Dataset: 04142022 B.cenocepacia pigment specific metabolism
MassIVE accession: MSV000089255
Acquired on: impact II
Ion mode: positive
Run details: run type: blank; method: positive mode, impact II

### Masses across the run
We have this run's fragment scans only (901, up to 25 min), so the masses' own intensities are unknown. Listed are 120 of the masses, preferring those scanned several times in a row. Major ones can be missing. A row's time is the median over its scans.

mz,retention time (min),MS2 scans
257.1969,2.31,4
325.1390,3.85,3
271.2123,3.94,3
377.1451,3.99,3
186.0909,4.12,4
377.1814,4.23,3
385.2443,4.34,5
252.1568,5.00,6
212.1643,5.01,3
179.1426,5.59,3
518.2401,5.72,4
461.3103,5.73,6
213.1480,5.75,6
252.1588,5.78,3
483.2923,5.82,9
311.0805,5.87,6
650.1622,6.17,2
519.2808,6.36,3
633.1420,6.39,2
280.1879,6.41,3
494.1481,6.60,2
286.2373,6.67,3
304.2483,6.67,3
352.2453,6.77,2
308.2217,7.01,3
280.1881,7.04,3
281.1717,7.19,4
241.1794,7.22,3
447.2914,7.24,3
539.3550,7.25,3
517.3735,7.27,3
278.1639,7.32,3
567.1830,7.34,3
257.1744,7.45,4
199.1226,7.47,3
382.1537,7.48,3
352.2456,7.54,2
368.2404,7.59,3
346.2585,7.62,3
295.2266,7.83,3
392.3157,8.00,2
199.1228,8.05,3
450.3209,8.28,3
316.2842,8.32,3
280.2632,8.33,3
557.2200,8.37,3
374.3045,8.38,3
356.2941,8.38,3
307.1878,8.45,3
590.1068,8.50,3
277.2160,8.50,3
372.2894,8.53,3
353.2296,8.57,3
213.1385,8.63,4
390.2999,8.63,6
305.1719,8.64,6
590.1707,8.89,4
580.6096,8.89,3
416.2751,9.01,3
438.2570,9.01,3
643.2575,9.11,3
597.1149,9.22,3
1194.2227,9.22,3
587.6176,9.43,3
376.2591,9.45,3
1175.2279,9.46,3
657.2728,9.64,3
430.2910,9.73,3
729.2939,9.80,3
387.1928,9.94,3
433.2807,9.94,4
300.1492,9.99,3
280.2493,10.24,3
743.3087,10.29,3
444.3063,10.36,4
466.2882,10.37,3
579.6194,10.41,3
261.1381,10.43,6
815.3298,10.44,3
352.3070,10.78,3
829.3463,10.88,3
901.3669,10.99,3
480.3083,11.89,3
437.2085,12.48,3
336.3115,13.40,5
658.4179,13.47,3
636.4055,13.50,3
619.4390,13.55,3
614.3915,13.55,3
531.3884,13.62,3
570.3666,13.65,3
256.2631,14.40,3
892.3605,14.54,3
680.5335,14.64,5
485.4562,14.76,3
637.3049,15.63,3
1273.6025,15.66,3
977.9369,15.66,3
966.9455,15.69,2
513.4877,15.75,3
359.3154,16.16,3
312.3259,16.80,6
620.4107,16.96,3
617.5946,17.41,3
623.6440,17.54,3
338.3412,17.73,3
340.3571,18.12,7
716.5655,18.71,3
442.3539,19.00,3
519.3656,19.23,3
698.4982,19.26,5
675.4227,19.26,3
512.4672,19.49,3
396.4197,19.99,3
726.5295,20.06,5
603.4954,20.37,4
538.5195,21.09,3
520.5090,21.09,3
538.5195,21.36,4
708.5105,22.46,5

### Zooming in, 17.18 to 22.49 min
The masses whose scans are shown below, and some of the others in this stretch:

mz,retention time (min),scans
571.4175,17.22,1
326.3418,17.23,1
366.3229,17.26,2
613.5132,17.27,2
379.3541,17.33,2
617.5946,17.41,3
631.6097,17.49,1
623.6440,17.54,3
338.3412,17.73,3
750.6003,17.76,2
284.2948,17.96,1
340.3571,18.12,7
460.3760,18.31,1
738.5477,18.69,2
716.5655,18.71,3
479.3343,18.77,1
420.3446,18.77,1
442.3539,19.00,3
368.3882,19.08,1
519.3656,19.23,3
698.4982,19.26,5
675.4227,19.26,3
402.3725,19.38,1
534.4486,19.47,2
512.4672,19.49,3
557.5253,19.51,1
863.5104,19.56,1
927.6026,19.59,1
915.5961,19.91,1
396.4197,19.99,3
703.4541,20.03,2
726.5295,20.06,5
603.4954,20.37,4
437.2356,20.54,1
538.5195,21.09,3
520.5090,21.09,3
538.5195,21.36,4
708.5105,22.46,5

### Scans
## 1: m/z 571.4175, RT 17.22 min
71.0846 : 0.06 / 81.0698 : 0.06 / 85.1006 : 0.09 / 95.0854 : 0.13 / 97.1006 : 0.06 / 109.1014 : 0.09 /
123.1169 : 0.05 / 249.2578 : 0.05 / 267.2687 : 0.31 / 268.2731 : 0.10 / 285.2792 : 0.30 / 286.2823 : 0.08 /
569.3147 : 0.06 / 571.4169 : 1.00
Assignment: Low-mass fragments fit 123.1169 C9H15+, 109.1014 C8H13+, 97.1006 C7H13+, 95.0854 C7H11+, 85.1006 C6H13+, 81.0698 C6H9+.

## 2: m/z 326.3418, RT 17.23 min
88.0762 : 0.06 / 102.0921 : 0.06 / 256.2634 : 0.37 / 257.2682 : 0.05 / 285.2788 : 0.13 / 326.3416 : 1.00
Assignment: Likely amylamine-C16:0, CCCCCCCCCCCCCCCC(=O)NCCCCC or a close isomer (C21H43NO, [M+H]+). Likely class: Fatty Acyls.
Peaks: m/z 88.0762 C4H10NO+; m/z 256.2634 C16H34NO+ loss of C5H10; m/z 326.3416 precursor
Ranked candidates for C21H43NO [M+H]+: 38% amylamine-C16:0, CCCCCCCCCCCCCCCC(=O)NCCCCC; 10% N-(3-methylbutyl)hexadecanamide, CCCCCCCCCCCCCCCC(=O)NCCC(C)C; 52% something else

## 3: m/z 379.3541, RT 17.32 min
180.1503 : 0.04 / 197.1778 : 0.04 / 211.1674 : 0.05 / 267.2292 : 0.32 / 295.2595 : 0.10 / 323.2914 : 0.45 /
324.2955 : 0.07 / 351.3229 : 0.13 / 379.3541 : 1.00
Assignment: Likely formula C21H42N6 ([M+H]+, ion C21H43N6+).
Peaks: m/z 267.2292 C13H27N6+ loss of C8H16; m/z 295.2595 C15H31N6+ loss of C6H12; m/z 323.2914 C17H35N6+ loss of C4H8; m/z 351.3229 C19H39N6+ loss of C2H4; m/z 379.3541 precursor
Ranked candidates for C21H42N6 [M+H]+: 17% CCCCN(CC)c1nc(N(CC)CC)nc(N(CCCC)CCCC)n1 (in silico); 7% CCCCN(CCCC)c1nc(N(CC)CC)nc(N(CCC)CCC)n1; 76% something else

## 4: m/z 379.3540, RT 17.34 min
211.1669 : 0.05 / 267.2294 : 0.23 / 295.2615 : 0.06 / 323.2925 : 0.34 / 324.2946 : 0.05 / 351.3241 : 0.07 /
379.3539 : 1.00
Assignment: Likely formula C21H42N6 ([M+H]+, ion C21H43N6+).

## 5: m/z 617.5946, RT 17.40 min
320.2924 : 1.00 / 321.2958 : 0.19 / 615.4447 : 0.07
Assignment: Composition C38H78N2NaO2+; not identified further.
Peaks: m/z 320.2924 C19H39NNaO+

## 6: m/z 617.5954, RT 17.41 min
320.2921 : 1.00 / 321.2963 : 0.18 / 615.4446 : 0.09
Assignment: Composition C38H78N2NaO2+; not identified further.
Peaks: m/z 320.2921 C19H39NNaO+

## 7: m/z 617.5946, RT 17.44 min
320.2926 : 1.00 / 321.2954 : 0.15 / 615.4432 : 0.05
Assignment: Composition C38H78N2NaO2+; not identified further.
Peaks: m/z 320.2926 C19H39NNaO+

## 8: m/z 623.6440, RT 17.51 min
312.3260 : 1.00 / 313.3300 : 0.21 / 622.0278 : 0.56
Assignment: Ion formula probably C40H83N2O2+.
Peaks: m/z 312.3260 C20H42NO+

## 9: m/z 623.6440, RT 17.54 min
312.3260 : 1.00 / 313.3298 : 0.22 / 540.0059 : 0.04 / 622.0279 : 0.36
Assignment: Ion formula probably C40H83N2O2+.
Peaks: m/z 312.3260 C20H42NO+

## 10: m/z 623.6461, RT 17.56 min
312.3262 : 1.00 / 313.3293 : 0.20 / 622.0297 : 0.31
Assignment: Ion formula probably C40H83N2O2+.
Peaks: m/z 312.3262 C20H42NO+

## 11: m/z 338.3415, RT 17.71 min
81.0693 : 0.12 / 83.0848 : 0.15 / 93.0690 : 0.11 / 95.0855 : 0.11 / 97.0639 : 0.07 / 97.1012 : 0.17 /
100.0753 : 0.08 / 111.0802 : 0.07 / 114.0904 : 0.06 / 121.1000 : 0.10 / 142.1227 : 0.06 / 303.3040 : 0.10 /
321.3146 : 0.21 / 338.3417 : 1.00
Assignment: Likely formula C22H43NO ([M+H]+, ion C22H44NO+). Likely class: Fatty Acyls.
Peaks: m/z 81.0693 C6H9+; m/z 83.0848 C6H11+; m/z 93.0690 C7H9+; m/z 95.0855 C7H11+; m/z 97.0639 C6H9O+; m/z 97.1012 C7H13+; m/z 100.0753 C5H10NO+; m/z 111.0802 C7H11O+; m/z 114.0904 C6H12NO+; m/z 121.1000 C9H13+; m/z 142.1227 C8H16NO+ loss of C14H28; m/z 303.3040 C22H39+ loss of H2O + NH3; m/z 321.3146 C22H41O+ loss of NH3; m/z 338.3417 precursor

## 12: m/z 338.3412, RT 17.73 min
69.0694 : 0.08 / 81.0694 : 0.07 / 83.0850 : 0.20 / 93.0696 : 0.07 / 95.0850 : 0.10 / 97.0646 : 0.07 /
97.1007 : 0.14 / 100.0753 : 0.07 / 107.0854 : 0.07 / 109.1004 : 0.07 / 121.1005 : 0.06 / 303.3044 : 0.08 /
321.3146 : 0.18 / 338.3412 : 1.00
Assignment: Likely formula C22H43NO ([M+H]+, ion C22H44NO+). Likely class: Fatty Acyls.
Peaks: m/z 69.0694 C5H9+; m/z 81.0694 C6H9+; m/z 83.0850 C6H11+; m/z 93.0696 C7H9+; m/z 95.0850 C7H11+; m/z 97.0646 C6H9O+; m/z 97.1007 C7H13+; m/z 100.0753 C5H10NO+; m/z 107.0854 C8H11+; m/z 109.1004 C8H13+; m/z 121.1005 C9H13+; m/z 303.3044 C22H39+ loss of H2O + NH3; m/z 321.3146 C22H41O+ loss of NH3; m/z 338.3412 precursor

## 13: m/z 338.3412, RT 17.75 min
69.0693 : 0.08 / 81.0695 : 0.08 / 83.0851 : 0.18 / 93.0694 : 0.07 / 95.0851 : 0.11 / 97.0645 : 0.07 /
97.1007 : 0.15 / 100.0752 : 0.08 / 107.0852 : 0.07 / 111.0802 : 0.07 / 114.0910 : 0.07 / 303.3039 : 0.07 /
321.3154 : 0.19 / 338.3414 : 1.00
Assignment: Likely formula C22H43NO ([M+H]+, ion C22H44NO+). Likely class: Fatty Acyls.
Peaks: m/z 69.0693 C5H9+; m/z 81.0695 C6H9+; m/z 83.0851 C6H11+; m/z 93.0694 C7H9+; m/z 95.0851 C7H11+; m/z 97.0645 C6H9O+; m/z 97.1007 C7H13+; m/z 100.0752 C5H10NO+; m/z 107.0852 C8H11+; m/z 111.0802 C7H11O+; m/z 114.0910 C6H12NO+; m/z 303.3039 C22H39+ loss of H2O + NH3; m/z 321.3154 C22H41O+ loss of NH3; m/z 338.3414 precursor

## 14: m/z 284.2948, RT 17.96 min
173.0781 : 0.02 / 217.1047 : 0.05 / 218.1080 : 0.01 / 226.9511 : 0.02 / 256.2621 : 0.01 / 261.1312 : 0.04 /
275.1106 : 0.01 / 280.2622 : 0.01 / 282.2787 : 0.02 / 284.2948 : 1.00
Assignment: Ion formula probably C18H38NO+.

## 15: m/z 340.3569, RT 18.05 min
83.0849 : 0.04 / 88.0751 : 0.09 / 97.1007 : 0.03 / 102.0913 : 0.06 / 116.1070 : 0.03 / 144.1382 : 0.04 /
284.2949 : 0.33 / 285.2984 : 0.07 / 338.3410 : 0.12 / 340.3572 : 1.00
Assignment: Likely formula C22H45NO ([M+H]+, ion C22H46NO+). Likely class: Fatty Acyls.
Peaks: m/z 83.0849 C6H11+; m/z 88.0751 C4H10NO+; m/z 97.1007 C7H13+; m/z 102.0913 C5H12NO+; m/z 116.1070 C6H14NO+; m/z 144.1382 C8H18NO+ loss of C14H28; m/z 284.2949 C18H38NO+ loss of C4H8; m/z 340.3572 precursor
Ranked candidates for C22H45NO [M+H]+: 23% N-butyloctadecanamide, CCCCCCCCCCCCCCCCCC(=O)NCCCC; 77% something else

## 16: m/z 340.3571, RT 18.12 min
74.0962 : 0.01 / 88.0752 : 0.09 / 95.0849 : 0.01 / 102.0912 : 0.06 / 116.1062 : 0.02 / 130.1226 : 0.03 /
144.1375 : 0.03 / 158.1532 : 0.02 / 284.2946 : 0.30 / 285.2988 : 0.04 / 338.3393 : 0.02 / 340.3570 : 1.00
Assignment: Likely formula C22H45NO ([M+H]+, ion C22H46NO+). Likely class: Fatty Acyls.
Peaks: m/z 74.0962 C4H12N+; m/z 88.0752 C4H10NO+; m/z 95.0849 C7H11+; m/z 102.0912 C5H12NO+; m/z 116.1062 C6H14NO+; m/z 130.1226 C7H16NO+; m/z 144.1375 C8H18NO+ loss of C14H28; m/z 158.1532 C9H20NO+ loss of C13H26; m/z 284.2946 C18H38NO+ loss of C4H8; m/z 340.3570 precursor
Ranked candidates for C22H45NO [M+H]+: 23% N-butyloctadecanamide, CCCCCCCCCCCCCCCCCC(=O)NCCCC; 77% something else

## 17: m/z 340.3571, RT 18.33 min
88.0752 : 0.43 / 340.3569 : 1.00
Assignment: Composition C22H46NO+; not identified further.
Peaks: m/z 88.0752 C4H10NO+; m/z 340.3569 precursor

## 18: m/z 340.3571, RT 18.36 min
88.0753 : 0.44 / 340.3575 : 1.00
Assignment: Composition C22H46NO+; not identified further.
Peaks: m/z 88.0753 C4H10NO+; m/z 340.3575 precursor

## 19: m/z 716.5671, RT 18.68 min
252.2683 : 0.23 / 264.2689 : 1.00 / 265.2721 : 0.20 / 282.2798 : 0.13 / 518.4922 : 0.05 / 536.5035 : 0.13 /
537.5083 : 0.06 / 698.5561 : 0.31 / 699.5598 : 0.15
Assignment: Likely formula C40H77NO9 ([M+H]+, ion C40H78NO9+). Likely class: Sphingolipids.
Peaks: m/z 252.2683 C17H34N+; m/z 264.2689 C18H34N+; m/z 518.4922 C34H64NO2+ loss of C6H14O7; m/z 536.5035 C34H66NO3+ loss of C6H12O6; m/z 698.5561 C40H76NO8+ loss of H2O

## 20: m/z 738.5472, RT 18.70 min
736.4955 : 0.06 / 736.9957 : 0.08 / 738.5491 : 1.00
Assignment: Appears at about the same time as scan 19, and the two masses fit one molecule, C40H77NO9, as [M+H]+ there and [M+Na]+ here. That would make the ion C40H77NNaO9+.

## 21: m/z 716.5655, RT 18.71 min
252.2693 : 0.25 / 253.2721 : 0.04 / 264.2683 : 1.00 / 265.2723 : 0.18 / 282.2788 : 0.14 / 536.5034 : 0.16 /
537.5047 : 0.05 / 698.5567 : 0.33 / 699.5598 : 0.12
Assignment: [M+H]+ of C40H77NO9. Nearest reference: HexCer 34:1;O3; the fit is partial. Sum composition; the individual chains are not resolved. (hexosylceramide).
Peaks: m/z 264.2683 C18H34N+; m/z 282.2788 C18H36NO+; m/z 536.5034 C34H66NO3+ loss of C6H12O6; m/z 698.5567 C40H76NO8+ loss of H2O

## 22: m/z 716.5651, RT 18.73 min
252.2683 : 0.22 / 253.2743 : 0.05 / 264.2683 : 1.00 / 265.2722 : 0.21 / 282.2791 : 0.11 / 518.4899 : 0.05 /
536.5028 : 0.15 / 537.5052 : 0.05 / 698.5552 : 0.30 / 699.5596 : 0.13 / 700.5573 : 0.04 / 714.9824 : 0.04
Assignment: Tentatively the lipid HexCer 34:1;O3 (C40H77NO9, [M+H]+).
Peaks: m/z 252.2683 C17H34N+; m/z 264.2683 C18H34N+; m/z 282.2791 C18H36NO+; m/z 518.4899 C34H64NO2+ loss of C6H14O7; m/z 536.5028 C34H66NO3+ loss of C6H12O6; m/z 698.5552 C40H76NO8+ loss of H2O

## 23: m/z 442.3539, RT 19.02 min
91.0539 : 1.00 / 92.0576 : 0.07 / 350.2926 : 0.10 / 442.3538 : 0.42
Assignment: Low-mass fragments fit 91.0539 C7H7+. Possible markers: 91.0539 (benzyl or tropylium).

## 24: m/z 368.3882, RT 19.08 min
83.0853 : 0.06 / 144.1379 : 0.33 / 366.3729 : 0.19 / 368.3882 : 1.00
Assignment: Composition C24H50NO+; not identified further.
Peaks: m/z 83.0853 C6H11+; m/z 144.1379 C8H18NO+; m/z 368.3882 precursor

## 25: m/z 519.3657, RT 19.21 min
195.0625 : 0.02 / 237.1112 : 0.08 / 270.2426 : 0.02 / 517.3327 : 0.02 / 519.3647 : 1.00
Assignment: Ion formula probably C29H52NaO6+. A better scan would help confirm this.
Peaks: m/z 195.0625 C8H12NaO4+; m/z 237.1112 C13H17O4+; m/z 519.3647 precursor

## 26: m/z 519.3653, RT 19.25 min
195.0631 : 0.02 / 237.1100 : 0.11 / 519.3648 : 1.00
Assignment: Ion formula probably C29H52NaO6+.
Peaks: m/z 195.0631 C8H12NaO4+; m/z 237.1100 C11H18NaO4+; m/z 519.3648 precursor

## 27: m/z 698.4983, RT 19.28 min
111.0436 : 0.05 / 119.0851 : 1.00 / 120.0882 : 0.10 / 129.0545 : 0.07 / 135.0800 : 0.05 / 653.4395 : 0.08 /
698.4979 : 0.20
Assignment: Ion formula probably C42H68NO7+. A better scan would help confirm this.
Peaks: m/z 111.0436 C6H7O2+; m/z 119.0851 C9H11+; m/z 129.0545 C6H9O3+; m/z 135.0800 C9H11O+; m/z 653.4395 C40H61O7+ loss of C2H7N; m/z 698.4979 precursor
Ranked candidates for C42H64O7 [M+NH4]+: 21% CCCCCCCCCCCCCCCCCC(=O)OCC(O)C1OC(c2ccc(C)c(C)c2)OC2COC(c3ccc(C)c(C)c3)OC21; 79% something else

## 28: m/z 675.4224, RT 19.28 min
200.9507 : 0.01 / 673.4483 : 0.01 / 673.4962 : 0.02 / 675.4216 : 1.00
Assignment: Ion formula probably C40H60NaO7+. Another ion of the same compound would help confirm this.

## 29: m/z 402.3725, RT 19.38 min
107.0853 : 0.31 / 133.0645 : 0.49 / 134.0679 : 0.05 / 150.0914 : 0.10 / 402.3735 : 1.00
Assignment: Likely formula C27H47NO ([M+H]+, ion C27H48NO+). Likely class: Benzene and substituted derivatives.
Peaks: m/z 107.0853 C8H11+; m/z 133.0645 C9H9O+; m/z 150.0914 C9H12NO+; m/z 402.3735 precursor
Ranked candidates for C27H47NO [M+H]+: 11% 2,3-dimethyl-N-octadecylbenzamide, CCCCCCCCCCCCCCCCCCNC(=O)c1cccc(C)c1C; 3% CCCCCCCCCCCCCCCCCCNC(=O)c1cc(C)cc(C)c1 (in silico); 3% CCCCCCCCCCCCCCCCCCNC(=O)c1ccc(C)cc1C (in silico); 83% something else

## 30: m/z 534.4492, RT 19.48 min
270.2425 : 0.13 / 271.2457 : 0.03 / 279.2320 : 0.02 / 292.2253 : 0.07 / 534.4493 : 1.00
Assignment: Likely formula C31H61NO4 ([M+Na]+, ion C31H61NNaO4+). Another ion of the same compound would help confirm this.
Peaks: m/z 270.2425 C16H32NO2+; m/z 279.2320 C18H31O2+; m/z 292.2253 C18H30NO2+; m/z 534.4493 precursor

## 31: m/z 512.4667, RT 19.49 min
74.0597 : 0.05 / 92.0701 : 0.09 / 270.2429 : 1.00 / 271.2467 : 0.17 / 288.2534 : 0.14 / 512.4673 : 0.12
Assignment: Elutes with scan 30, and together they fit one molecule, C31H61NO4, as [M+Na]+ there and [M+H]+ here. The ion is then C31H62NO4+.
Peaks: m/z 74.0597 C3H8NO+; m/z 92.0701 C3H10NO2+; m/z 270.2429 C16H32NO2+; m/z 288.2534 C16H34NO3+; m/z 512.4673 precursor

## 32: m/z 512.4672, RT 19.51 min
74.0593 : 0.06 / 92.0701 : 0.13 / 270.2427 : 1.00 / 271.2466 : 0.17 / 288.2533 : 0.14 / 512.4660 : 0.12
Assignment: Comes out with scan 30, and the two masses fit one molecule, C31H61NO4, as [M+Na]+ there and [M+H]+ here. The ion is then C31H62NO4+.
Peaks: m/z 74.0593 C3H8NO+; m/z 92.0701 C3H10NO2+; m/z 270.2427 C16H32NO2+; m/z 288.2533 C16H34NO3+; m/z 512.4660 precursor

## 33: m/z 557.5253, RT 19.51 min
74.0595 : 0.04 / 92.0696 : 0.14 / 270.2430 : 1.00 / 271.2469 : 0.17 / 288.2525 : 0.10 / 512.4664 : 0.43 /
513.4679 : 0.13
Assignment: Ion formula probably C33H69N2O4+.
Peaks: m/z 74.0595 C3H8NO+; m/z 92.0696 C3H10NO2+; m/z 270.2430 C16H32NO2+; m/z 288.2525 C16H34NO3+; m/z 512.4664 C31H62NO4+ loss of C2H7N

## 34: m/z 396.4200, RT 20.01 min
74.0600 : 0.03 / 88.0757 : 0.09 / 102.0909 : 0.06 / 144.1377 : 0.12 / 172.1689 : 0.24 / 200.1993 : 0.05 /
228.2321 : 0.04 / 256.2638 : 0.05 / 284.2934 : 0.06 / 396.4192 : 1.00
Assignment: [M+H]+ of C26H53NO; a weak lead is N-octyloctadecanamide, CCCCCCCCCCCCCCCCCC(=O)NCCCCCCCC or something close to it. Likely class: Fatty Acyls.
Peaks: m/z 74.0600 C3H8NO+; m/z 88.0757 C4H10NO+; m/z 102.0909 C5H12NO+; m/z 144.1377 C8H18NO+; m/z 172.1689 C10H22NO+; m/z 228.2321 C14H30NO+ loss of C12H24; m/z 256.2638 C16H34NO+ loss of C10H20; m/z 284.2934 C18H38NO+ loss of C8H16; m/z 396.4192 precursor
Ranked candidates for C26H53NO [M+H]+: 13% N-octyloctadecanamide, CCCCCCCCCCCCCCCCCC(=O)NCCCCCCCC; 12% N-hexadecyldecanamide, CCCCCCCCCCCCCCCCNC(=O)CCCCCCCCC; 7% 16-methyl-N-octylheptadecanamide, CCCCCCCCNC(=O)CCCCCCCCCCCCCCC(C)C; 4% N,N-dioctyldecanamide, CCCCCCCCCC(=O)N(CCCCCCCC)CCCCCCCC; 64% something else

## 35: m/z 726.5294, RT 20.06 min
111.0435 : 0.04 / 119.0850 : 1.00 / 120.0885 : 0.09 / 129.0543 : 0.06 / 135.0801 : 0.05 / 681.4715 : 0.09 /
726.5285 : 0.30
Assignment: Formula candidates: C44H72NO7+ 0.83. If right, neutral C44H71NO7, [M+H]+. If C44H72NO7+: fragment formulas: 681.4715 C42H65O7+, 135.0801 C9H11O+, 129.0543 C6H9O3+, 119.0850 C9H11+, 111.0435 C6H7O2+.

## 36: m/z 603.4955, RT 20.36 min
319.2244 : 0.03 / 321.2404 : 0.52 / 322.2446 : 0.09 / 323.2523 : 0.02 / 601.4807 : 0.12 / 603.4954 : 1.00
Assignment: Likely formula C36H68O5 ([M+Na]+, ion C36H68NaO5+).
Peaks: m/z 319.2244 C18H32NaO3+; m/z 603.4954 precursor
Ranked candidates for C36H68O5 [M+Na]+: 25% 12-[(Z,12R)-12-hydroxyoctadec-9-enoyl]oxyoctadecanoic acid, CCCCCCC(O)CC=CCCCCCCCC(=O)OC(CCCCCC)CCCCCCCCCCC(=O)O; 7% [(Z,12R)-12-hydroxyoctadec-9-enoyl] 12-hydroxyoctadecanoate, CCCCCCC(O)CC=CCCCCCCCC(=O)OC(=O)CCCCCCCCCCC(O)CCCCCC; 68% something else

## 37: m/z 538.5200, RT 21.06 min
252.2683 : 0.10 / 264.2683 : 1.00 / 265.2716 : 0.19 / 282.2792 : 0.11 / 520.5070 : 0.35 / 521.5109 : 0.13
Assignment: Level 3: Cer 18:1;O2/16:0 | C34H67NO3 | [M+H]+.
Peaks: m/z 252.2683 C17H34N+; m/z 264.2683 C18H34N+; m/z 282.2792 C18H36NO+; m/z 520.5070 C34H66NO2+ loss of H2O

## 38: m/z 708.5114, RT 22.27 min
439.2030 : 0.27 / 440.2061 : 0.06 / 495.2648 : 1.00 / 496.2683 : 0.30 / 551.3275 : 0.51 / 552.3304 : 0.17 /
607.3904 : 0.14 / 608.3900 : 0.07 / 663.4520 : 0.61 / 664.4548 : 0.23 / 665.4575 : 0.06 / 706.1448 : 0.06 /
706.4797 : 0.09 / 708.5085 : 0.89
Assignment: Precursor loses C2H7N to 663.4520. Formula candidates: C44H71NO4P+ 0.09.

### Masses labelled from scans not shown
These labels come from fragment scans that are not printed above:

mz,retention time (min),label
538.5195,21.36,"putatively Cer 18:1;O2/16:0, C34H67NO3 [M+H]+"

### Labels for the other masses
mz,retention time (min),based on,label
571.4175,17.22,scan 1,unknown
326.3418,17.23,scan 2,"likely amylamine-C16:0 or an isomer, C21H43NO [M+H]+, usually a lab contaminant"
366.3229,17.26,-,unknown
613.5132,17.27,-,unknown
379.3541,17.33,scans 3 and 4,probably C21H42N6 [M+H]+
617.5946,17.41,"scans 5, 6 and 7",C38H78N2NaO2+
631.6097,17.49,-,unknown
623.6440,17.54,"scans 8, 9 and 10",tentatively C40H83N2O2+
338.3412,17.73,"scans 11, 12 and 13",probably C22H43NO [M+H]+
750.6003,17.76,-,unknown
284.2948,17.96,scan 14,tentatively C18H38NO+
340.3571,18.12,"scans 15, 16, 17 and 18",probably C22H45NO [M+H]+
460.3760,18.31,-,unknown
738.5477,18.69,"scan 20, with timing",probably [M+Na]+ of the molecule that gives 716.5655 (tentatively HexCer 34:1;O3 or an isomer)
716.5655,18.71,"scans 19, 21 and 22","tentatively HexCer 34:1;O3 or an isomer, C40H77NO9 [M+H]+"
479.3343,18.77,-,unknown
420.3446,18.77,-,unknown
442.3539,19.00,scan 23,unknown
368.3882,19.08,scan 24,C24H50NO+
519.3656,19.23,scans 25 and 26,tentatively C29H52NaO6+
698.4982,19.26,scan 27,tentatively C42H68NO7+
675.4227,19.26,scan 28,tentatively C40H60NaO7+
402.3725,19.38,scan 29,probably C27H47NO [M+H]+
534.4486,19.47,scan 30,probably C31H61NO4 [M+Na]+
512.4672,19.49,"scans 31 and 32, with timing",probably [M+H]+ of the molecule that gives 534.4486 (C31H61NO4)
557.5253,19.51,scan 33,tentatively C33H69N2O4+
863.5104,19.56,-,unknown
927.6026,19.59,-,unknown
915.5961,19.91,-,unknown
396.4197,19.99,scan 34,"tentatively N-octyloctadecanamide or an isomer, C26H53NO [M+H]+, usually a lab contaminant"
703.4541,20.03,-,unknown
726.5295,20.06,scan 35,unknown
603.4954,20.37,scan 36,probably C36H68O5 [M+Na]+
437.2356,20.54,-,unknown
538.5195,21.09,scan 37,"Cer 18:1;O2/16:0, C34H67NO3 [M+H]+"
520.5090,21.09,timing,probably [M+H-H2O]+ of the molecule that gives 538.5195 (Cer 18:1;O2/16:0)
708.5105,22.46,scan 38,unknown

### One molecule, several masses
- At 18.71 min, 2 masses probably come from one molecule, tentatively HexCer 34:1;O3 or an isomer (C40H77NO9): 716.5655 [M+H]+ and 738.5477 [M+Na]+.
- At 19.47 min, 2 masses probably come from one molecule, C31H61NO4: 534.4486 [M+Na]+ and 512.4672 [M+H]+.
- At 21.09 min, 2 masses probably come from one molecule, Cer 18:1;O2/16:0 (C34H67NO3): 538.5195 [M+H]+ and 520.5090 [M+H-H2O]+.